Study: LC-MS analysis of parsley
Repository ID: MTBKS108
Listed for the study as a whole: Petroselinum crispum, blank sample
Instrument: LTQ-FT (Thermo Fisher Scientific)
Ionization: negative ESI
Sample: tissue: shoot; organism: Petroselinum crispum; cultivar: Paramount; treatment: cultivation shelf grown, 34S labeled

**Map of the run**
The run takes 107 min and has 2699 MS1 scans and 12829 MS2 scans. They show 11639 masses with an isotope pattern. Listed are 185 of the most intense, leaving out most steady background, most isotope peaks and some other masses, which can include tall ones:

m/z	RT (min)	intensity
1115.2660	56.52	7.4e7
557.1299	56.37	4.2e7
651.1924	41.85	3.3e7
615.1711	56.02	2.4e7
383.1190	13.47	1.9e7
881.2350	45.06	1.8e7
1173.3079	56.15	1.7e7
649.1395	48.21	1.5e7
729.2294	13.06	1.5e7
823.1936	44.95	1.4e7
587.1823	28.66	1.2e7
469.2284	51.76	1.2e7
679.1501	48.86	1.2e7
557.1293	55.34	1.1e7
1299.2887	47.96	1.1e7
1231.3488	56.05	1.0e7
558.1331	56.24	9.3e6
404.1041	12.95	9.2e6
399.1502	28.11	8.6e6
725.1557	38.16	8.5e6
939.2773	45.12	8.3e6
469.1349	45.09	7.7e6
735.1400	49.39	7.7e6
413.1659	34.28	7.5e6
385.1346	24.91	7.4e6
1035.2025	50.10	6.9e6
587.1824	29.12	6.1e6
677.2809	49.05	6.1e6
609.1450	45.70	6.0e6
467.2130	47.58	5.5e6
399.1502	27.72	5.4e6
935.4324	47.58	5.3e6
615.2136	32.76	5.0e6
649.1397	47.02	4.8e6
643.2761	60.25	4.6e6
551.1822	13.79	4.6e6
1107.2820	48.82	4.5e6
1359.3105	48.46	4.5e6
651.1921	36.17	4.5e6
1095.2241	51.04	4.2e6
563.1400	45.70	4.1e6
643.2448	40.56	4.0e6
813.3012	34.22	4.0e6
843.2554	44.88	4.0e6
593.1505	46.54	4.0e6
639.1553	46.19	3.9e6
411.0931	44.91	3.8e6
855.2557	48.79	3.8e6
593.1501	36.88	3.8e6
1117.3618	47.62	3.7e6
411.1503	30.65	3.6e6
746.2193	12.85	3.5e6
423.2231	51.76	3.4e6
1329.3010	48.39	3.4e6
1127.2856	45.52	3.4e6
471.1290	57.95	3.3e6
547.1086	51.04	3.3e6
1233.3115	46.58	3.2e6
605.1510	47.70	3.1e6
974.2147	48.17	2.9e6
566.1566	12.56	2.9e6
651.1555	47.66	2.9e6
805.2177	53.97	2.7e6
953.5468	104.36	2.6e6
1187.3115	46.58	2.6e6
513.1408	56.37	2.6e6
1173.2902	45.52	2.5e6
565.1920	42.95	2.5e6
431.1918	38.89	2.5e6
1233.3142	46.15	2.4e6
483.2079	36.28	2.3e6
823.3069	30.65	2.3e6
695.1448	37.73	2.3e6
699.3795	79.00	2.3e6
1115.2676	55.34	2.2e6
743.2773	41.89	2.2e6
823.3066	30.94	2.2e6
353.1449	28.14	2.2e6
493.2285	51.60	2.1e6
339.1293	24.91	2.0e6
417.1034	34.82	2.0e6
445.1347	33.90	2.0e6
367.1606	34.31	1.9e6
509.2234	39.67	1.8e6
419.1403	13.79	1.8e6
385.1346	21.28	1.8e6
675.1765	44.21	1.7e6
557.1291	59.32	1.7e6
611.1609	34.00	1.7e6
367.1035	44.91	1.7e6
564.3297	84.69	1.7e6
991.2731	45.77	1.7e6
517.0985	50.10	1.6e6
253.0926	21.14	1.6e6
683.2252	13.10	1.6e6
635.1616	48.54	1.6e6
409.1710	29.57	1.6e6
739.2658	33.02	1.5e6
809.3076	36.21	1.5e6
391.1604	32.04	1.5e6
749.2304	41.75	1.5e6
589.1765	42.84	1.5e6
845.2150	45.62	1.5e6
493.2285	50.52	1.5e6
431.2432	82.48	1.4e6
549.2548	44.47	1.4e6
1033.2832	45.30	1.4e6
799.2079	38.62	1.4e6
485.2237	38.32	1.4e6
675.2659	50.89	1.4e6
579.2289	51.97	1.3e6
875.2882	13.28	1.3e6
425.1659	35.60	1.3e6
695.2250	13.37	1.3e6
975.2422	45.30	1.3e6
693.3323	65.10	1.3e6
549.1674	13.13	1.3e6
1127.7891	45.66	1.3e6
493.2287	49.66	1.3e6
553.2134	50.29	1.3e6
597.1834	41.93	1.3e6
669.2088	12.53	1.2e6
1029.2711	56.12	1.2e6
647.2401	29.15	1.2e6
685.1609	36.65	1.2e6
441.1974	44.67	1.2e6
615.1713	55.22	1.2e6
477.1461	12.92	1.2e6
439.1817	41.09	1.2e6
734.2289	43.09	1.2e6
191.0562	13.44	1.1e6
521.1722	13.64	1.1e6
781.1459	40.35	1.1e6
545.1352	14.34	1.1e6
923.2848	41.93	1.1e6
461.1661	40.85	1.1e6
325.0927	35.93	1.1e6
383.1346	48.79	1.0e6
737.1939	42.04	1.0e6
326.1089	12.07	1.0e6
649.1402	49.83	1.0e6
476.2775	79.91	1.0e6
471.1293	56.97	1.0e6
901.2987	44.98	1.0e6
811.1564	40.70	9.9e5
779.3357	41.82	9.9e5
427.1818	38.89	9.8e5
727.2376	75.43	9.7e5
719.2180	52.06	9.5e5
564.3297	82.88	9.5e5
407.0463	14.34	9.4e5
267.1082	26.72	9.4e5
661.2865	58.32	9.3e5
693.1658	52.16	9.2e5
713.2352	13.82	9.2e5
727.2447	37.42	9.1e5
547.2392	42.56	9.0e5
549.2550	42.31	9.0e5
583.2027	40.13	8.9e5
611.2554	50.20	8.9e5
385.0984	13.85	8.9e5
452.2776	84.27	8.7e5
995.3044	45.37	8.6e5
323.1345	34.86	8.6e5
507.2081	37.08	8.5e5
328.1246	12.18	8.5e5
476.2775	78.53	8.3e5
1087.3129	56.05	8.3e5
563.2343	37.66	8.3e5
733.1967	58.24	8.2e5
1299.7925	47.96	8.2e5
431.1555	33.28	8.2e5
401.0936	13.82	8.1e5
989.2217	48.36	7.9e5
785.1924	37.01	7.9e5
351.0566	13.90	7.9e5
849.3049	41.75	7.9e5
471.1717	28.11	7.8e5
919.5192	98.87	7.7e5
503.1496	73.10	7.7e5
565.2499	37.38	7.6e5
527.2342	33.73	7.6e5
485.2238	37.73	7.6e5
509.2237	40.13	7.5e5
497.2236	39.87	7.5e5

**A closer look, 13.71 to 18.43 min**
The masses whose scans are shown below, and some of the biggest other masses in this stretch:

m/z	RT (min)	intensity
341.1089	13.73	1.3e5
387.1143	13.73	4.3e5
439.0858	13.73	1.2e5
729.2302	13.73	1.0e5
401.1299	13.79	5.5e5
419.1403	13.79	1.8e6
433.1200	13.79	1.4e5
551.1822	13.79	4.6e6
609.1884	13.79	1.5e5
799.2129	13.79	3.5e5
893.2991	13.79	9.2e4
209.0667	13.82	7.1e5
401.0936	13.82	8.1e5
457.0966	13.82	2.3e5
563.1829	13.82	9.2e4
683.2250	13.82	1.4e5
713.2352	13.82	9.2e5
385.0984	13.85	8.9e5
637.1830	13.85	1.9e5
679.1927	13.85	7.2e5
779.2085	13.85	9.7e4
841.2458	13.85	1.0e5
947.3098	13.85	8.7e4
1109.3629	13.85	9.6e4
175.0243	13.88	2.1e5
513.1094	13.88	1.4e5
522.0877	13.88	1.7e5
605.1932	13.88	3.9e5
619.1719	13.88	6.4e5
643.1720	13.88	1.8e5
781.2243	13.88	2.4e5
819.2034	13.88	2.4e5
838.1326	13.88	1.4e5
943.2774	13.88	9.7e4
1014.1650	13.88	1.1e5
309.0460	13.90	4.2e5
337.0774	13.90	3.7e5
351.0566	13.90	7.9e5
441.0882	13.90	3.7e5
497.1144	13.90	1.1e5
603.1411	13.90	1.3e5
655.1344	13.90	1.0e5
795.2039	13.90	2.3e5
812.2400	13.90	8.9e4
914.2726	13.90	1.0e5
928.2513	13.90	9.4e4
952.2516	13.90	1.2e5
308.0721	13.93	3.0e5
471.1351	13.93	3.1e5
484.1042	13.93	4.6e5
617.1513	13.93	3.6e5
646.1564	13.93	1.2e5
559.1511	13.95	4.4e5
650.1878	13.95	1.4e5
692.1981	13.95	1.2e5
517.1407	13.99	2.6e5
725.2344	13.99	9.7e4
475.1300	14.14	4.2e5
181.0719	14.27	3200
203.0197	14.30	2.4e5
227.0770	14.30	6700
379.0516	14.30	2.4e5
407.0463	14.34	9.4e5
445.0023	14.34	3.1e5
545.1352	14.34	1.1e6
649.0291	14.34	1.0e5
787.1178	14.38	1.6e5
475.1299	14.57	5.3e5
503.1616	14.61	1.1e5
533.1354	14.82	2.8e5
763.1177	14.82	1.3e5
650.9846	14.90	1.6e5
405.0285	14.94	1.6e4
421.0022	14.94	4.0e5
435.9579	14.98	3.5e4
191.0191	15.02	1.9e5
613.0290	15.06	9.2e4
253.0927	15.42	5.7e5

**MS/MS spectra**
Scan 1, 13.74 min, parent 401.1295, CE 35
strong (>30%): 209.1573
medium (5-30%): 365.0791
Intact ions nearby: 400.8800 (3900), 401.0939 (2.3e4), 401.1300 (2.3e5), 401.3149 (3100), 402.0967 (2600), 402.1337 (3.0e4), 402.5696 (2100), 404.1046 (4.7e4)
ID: Ion formula probably C14H25O13-. This ion alone may not settle the call. Much of the strong signal is not assigned to this ion.

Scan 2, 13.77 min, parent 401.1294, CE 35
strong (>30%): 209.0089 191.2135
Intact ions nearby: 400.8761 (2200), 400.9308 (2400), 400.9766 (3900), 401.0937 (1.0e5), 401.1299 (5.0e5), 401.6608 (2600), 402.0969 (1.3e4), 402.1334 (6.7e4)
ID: Ion formula probably C14H25O13-. This ion alone may not settle the call.

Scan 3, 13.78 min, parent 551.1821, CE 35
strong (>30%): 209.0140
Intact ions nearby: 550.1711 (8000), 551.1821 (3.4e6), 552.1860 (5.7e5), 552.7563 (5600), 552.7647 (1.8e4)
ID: Ion formula probably C19H35O18-. This ion alone may not settle the call.

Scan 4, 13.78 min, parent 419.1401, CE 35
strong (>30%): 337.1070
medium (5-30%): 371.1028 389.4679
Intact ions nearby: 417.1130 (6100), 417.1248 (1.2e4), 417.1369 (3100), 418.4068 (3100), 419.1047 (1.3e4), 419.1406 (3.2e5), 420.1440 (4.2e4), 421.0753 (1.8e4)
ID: Ion formula probably C14H27O14-. This ion alone may not settle the call. Much of the strong signal is not assigned to this ion.

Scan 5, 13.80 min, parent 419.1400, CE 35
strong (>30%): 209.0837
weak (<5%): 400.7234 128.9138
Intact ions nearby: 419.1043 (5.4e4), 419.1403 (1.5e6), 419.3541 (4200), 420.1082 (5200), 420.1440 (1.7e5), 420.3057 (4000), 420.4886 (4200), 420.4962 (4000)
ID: Ion formula probably C14H27O14-. This ion alone may not settle the call.

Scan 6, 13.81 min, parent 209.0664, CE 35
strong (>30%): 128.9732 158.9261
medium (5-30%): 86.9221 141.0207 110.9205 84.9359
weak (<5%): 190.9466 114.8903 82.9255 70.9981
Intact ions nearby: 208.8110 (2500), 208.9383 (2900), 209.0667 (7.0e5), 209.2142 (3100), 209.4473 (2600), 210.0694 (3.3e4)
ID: Ion formula C7H13O7-; adduct and structure open. A better scan would help confirm this. Much of the strong signal is not assigned to this ion.

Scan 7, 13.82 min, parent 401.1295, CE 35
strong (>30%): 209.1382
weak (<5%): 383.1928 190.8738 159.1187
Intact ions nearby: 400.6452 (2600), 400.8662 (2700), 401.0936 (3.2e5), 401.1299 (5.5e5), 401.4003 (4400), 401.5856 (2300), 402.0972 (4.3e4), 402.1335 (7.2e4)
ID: Ion formula probably C14H25O13-. A better scan would help confirm this.

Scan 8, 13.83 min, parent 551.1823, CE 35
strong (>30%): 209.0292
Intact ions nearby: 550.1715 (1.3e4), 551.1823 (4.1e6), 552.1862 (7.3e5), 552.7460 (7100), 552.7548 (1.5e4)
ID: Ion formula probably C19H35O18-. This ion alone may not settle the call.

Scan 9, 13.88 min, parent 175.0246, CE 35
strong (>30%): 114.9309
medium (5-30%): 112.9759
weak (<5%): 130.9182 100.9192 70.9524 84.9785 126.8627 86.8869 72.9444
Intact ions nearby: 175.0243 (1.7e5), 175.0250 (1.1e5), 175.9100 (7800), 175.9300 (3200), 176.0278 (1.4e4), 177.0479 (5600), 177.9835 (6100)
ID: Ion formula probably C6H7O6-. A better scan would help confirm this. Much of the strong signal is not assigned to this ion.

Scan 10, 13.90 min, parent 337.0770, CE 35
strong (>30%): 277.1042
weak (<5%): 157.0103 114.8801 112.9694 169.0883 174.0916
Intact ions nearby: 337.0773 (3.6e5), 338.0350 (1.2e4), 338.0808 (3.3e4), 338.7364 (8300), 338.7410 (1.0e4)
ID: Ion formula C12H17O11-; adduct and structure open. A better scan would help confirm this. Much of the strong signal is not assigned to this ion.

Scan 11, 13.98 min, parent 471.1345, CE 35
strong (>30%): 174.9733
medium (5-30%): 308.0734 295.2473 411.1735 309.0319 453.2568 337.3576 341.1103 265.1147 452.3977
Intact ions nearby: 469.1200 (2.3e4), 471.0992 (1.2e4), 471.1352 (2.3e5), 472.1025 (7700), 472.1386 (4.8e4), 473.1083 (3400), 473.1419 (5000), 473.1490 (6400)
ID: Tentative formulas, best first: C18H23N4O11-, score 0.08.

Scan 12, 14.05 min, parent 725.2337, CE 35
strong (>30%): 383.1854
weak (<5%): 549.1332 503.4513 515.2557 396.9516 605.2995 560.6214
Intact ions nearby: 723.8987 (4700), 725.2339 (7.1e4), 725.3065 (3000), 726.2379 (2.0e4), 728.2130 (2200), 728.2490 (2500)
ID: Ion formula probably C26H45O23-.

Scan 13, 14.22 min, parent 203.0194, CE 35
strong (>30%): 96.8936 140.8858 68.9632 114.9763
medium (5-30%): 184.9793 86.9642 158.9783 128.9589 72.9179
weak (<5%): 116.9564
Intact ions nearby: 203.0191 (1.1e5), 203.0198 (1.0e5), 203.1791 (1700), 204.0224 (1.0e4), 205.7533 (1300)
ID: Reads as inorganic or metal-containing ion. The spectrum may be mixed.

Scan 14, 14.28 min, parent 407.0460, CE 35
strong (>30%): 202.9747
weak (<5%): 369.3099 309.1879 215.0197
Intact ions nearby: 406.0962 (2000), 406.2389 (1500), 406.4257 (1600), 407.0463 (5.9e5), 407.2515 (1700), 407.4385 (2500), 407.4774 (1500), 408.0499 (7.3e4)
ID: Reads as inorganic or metal-containing ion.

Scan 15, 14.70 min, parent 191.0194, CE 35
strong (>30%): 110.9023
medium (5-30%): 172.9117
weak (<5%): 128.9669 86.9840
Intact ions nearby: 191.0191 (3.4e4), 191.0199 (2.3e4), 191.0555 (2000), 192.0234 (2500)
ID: Ion formula probably C6H7O7-. A better scan would help confirm this. Much of the strong signal is not assigned to this ion.

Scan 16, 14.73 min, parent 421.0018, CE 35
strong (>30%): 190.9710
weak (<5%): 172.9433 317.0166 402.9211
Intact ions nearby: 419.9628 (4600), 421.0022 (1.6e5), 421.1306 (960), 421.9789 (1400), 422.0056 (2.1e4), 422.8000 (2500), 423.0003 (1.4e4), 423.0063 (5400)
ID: Reads as inorganic or metal-containing ion.

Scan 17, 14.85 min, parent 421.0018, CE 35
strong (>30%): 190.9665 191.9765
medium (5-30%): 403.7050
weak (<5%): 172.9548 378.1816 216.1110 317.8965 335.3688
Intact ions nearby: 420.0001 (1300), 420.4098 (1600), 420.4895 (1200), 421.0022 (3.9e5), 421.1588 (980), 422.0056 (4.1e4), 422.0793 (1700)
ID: Reads as inorganic or metal-containing ion.

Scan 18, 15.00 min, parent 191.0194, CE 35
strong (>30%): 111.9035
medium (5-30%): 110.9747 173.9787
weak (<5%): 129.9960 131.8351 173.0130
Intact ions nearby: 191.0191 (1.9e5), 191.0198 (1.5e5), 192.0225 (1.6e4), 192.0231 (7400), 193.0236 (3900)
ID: Reads as inorganic or metal-containing ion.

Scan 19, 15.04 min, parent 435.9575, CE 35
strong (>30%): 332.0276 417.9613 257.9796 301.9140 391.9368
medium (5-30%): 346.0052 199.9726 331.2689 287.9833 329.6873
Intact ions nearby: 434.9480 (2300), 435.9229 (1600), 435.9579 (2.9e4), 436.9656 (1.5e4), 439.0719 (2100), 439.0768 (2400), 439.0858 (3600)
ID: Reads as inorganic or metal-containing ion.

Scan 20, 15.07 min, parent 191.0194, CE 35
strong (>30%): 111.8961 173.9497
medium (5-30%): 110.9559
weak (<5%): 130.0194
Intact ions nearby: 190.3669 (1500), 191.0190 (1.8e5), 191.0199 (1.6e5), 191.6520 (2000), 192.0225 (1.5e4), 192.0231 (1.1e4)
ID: Reads as inorganic or metal-containing ion. A better scan would help confirm this. The spectrum may be mixed.

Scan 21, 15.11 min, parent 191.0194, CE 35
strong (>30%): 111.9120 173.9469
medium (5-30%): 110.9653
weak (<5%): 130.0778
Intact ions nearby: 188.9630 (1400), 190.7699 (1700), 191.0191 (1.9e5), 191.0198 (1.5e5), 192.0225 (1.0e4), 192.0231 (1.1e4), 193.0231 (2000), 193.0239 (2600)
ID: Ion formula C6H7O7-; adduct and structure open. A better scan would help confirm this. Much of the strong signal is not assigned to this ion.

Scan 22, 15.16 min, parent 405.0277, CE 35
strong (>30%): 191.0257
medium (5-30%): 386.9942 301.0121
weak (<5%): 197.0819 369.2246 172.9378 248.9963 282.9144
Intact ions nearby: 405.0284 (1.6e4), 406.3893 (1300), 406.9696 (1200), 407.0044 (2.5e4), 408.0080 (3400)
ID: Tentative formulas, best first: C10H17N2O11S2-, score 0.58.

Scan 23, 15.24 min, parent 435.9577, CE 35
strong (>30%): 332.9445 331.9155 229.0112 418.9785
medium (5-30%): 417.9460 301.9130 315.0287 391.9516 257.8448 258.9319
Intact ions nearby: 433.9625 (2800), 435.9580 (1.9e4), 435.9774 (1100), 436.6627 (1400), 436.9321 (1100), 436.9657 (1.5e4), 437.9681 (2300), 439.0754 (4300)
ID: Reads as inorganic or metal-containing ion.

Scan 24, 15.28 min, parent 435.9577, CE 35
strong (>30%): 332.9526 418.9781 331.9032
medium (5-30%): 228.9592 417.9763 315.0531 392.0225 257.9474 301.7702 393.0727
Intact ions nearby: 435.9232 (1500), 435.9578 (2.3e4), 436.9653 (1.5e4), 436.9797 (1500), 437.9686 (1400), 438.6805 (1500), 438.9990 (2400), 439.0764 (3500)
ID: Reads as inorganic or metal-containing ion.

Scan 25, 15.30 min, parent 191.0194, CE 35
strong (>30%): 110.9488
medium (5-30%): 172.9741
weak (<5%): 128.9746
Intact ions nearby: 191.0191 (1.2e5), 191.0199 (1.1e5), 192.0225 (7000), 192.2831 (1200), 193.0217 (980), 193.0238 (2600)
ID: Ion formula C6H7O7-; adduct and structure open. A better scan would help confirm this. Much of the strong signal is not assigned to this ion. The spectrum may be mixed.

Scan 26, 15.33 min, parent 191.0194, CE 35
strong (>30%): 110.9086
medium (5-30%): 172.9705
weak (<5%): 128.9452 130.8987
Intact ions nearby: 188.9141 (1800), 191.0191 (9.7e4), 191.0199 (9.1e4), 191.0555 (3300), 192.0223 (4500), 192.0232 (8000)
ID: Ion formula C6H7O7-; adduct and structure open. A better scan would help confirm this. Much of the strong signal is not assigned to this ion. The spectrum may be mixed.

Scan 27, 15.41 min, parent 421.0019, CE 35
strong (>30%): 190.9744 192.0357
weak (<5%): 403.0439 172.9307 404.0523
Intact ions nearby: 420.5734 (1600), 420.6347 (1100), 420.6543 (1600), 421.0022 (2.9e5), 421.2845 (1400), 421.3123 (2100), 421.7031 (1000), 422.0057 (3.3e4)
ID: Reads as inorganic or metal-containing ion. A better scan would help confirm this.

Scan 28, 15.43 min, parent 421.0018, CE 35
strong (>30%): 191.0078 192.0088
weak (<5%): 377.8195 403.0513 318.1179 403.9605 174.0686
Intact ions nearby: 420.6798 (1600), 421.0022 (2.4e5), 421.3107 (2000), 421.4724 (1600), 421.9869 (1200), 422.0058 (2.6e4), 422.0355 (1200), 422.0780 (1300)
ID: Reads as inorganic or metal-containing ion. A better scan would help confirm this.

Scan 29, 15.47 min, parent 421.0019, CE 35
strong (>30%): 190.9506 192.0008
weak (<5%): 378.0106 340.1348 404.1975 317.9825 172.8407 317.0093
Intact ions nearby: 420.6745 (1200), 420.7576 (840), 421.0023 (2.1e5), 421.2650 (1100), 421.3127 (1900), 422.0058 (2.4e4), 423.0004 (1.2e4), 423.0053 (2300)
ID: Reads as inorganic or metal-containing ion. A better scan would help confirm this.

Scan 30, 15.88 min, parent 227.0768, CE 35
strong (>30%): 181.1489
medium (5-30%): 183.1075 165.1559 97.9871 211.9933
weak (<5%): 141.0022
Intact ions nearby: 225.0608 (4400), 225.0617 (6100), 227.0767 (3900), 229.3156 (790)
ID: Ion formula C7H15O8-; adduct and structure open. This ion alone may not settle the call. Much of the strong signal is not assigned to this ion.

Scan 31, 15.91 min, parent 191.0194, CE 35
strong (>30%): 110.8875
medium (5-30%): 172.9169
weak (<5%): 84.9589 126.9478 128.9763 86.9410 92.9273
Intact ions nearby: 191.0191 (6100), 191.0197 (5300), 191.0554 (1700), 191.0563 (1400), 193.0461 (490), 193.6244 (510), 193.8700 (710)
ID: Ion formula probably C6H7O7-. A better scan would help confirm this. Much of the strong signal is not assigned to this ion. The spectrum may be mixed.

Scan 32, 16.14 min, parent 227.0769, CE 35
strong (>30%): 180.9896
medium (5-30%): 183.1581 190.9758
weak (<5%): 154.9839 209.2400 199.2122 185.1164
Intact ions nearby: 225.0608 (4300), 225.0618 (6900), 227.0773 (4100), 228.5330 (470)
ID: Ion formula probably C7H15O8-. Much of the strong signal is not assigned to this ion.

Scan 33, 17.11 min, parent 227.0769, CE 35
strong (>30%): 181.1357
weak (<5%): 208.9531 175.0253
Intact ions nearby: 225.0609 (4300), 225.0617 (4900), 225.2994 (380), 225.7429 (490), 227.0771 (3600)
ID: Ion formula probably C7H15O8-. This ion alone may not settle the call. Much of the strong signal is not assigned to this ion.

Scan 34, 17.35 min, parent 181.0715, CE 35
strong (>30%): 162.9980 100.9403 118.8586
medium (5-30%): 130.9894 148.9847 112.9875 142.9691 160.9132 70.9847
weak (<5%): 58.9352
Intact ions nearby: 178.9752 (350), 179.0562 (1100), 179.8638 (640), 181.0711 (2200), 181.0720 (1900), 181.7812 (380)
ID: Ion formula C6H13O6-; adduct and structure open. A better scan would help confirm this. Much of the strong signal is not assigned to this ion. The spectrum may be mixed.

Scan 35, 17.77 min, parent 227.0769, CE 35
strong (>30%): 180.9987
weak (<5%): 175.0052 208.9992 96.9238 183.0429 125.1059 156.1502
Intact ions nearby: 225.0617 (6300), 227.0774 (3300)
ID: Ion formula C7H15O8-; adduct and structure open. This ion alone may not settle the call. Much of the strong signal is not assigned to this ion.

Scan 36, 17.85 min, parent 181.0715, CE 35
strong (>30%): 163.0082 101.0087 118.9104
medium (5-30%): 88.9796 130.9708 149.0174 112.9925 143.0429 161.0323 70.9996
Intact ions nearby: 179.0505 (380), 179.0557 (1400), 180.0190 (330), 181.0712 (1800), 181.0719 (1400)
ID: Ion formula C6H13O6-; adduct and structure open. A better scan would help confirm this. Much of the strong signal is not assigned to this ion.

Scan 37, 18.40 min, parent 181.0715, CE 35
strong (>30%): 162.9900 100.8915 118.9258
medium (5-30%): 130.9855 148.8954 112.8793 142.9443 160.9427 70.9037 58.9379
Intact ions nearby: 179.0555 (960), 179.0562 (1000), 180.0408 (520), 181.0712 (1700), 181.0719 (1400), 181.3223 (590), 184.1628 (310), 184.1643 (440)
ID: Ion formula probably C6H13O6-. Much of the strong signal is not assigned to this ion. The spectrum may be mixed.

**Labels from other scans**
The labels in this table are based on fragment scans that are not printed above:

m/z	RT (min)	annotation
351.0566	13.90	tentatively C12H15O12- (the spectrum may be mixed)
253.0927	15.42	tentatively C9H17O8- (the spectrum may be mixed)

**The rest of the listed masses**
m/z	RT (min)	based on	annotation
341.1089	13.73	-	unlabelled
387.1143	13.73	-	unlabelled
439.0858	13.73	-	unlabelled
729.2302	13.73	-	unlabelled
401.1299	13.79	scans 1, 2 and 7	tentatively C14H25O13- (the spectrum may be mixed)
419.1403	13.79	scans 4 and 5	tentatively C14H27O14- (the spectrum may be mixed)
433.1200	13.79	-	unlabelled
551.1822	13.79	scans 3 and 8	tentatively C19H35O18-
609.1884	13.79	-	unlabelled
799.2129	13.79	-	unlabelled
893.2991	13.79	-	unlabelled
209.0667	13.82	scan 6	probably C7H13O7- (the spectrum may be mixed)
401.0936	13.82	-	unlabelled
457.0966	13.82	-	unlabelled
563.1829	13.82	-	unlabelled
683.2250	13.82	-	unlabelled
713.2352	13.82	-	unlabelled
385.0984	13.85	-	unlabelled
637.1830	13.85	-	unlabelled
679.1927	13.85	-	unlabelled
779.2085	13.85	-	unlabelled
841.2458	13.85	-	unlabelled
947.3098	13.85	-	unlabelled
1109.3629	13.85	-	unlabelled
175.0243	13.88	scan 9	tentatively C6H7O6- (the spectrum may be mixed)
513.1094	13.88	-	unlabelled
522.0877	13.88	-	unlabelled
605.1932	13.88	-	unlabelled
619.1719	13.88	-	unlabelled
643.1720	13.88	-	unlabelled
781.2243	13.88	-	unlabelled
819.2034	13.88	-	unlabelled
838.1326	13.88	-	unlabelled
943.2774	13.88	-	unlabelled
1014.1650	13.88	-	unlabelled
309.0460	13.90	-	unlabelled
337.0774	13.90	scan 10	probably C12H17O11- (the spectrum may be mixed)
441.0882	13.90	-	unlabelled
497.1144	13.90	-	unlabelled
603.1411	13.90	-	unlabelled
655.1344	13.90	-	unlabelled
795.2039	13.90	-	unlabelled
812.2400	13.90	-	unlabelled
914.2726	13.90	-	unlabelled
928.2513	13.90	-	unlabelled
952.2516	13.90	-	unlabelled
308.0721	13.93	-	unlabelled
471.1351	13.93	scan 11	unlabelled
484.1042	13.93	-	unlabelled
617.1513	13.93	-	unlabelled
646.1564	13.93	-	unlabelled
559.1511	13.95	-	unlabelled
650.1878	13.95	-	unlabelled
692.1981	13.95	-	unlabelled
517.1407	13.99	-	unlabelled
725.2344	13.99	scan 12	tentatively C26H45O23-
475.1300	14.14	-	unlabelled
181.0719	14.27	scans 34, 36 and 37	probably C6H13O6- (the spectrum may be mixed)
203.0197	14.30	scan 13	probably an inorganic or metal-containing ion
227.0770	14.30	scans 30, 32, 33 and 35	probably C7H15O8- (the spectrum may be mixed)
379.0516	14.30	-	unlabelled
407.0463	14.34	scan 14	probably an inorganic or metal-containing ion
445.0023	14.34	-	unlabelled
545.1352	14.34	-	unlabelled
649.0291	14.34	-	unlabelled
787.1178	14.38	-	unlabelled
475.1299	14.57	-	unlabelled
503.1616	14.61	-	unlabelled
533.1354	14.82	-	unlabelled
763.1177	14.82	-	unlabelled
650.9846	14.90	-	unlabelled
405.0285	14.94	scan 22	unlabelled
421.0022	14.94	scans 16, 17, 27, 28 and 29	probably an inorganic or metal-containing ion
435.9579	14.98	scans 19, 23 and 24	probably an inorganic or metal-containing ion
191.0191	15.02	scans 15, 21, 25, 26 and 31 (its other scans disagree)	tentatively C6H7O7- (the spectrum may be mixed)
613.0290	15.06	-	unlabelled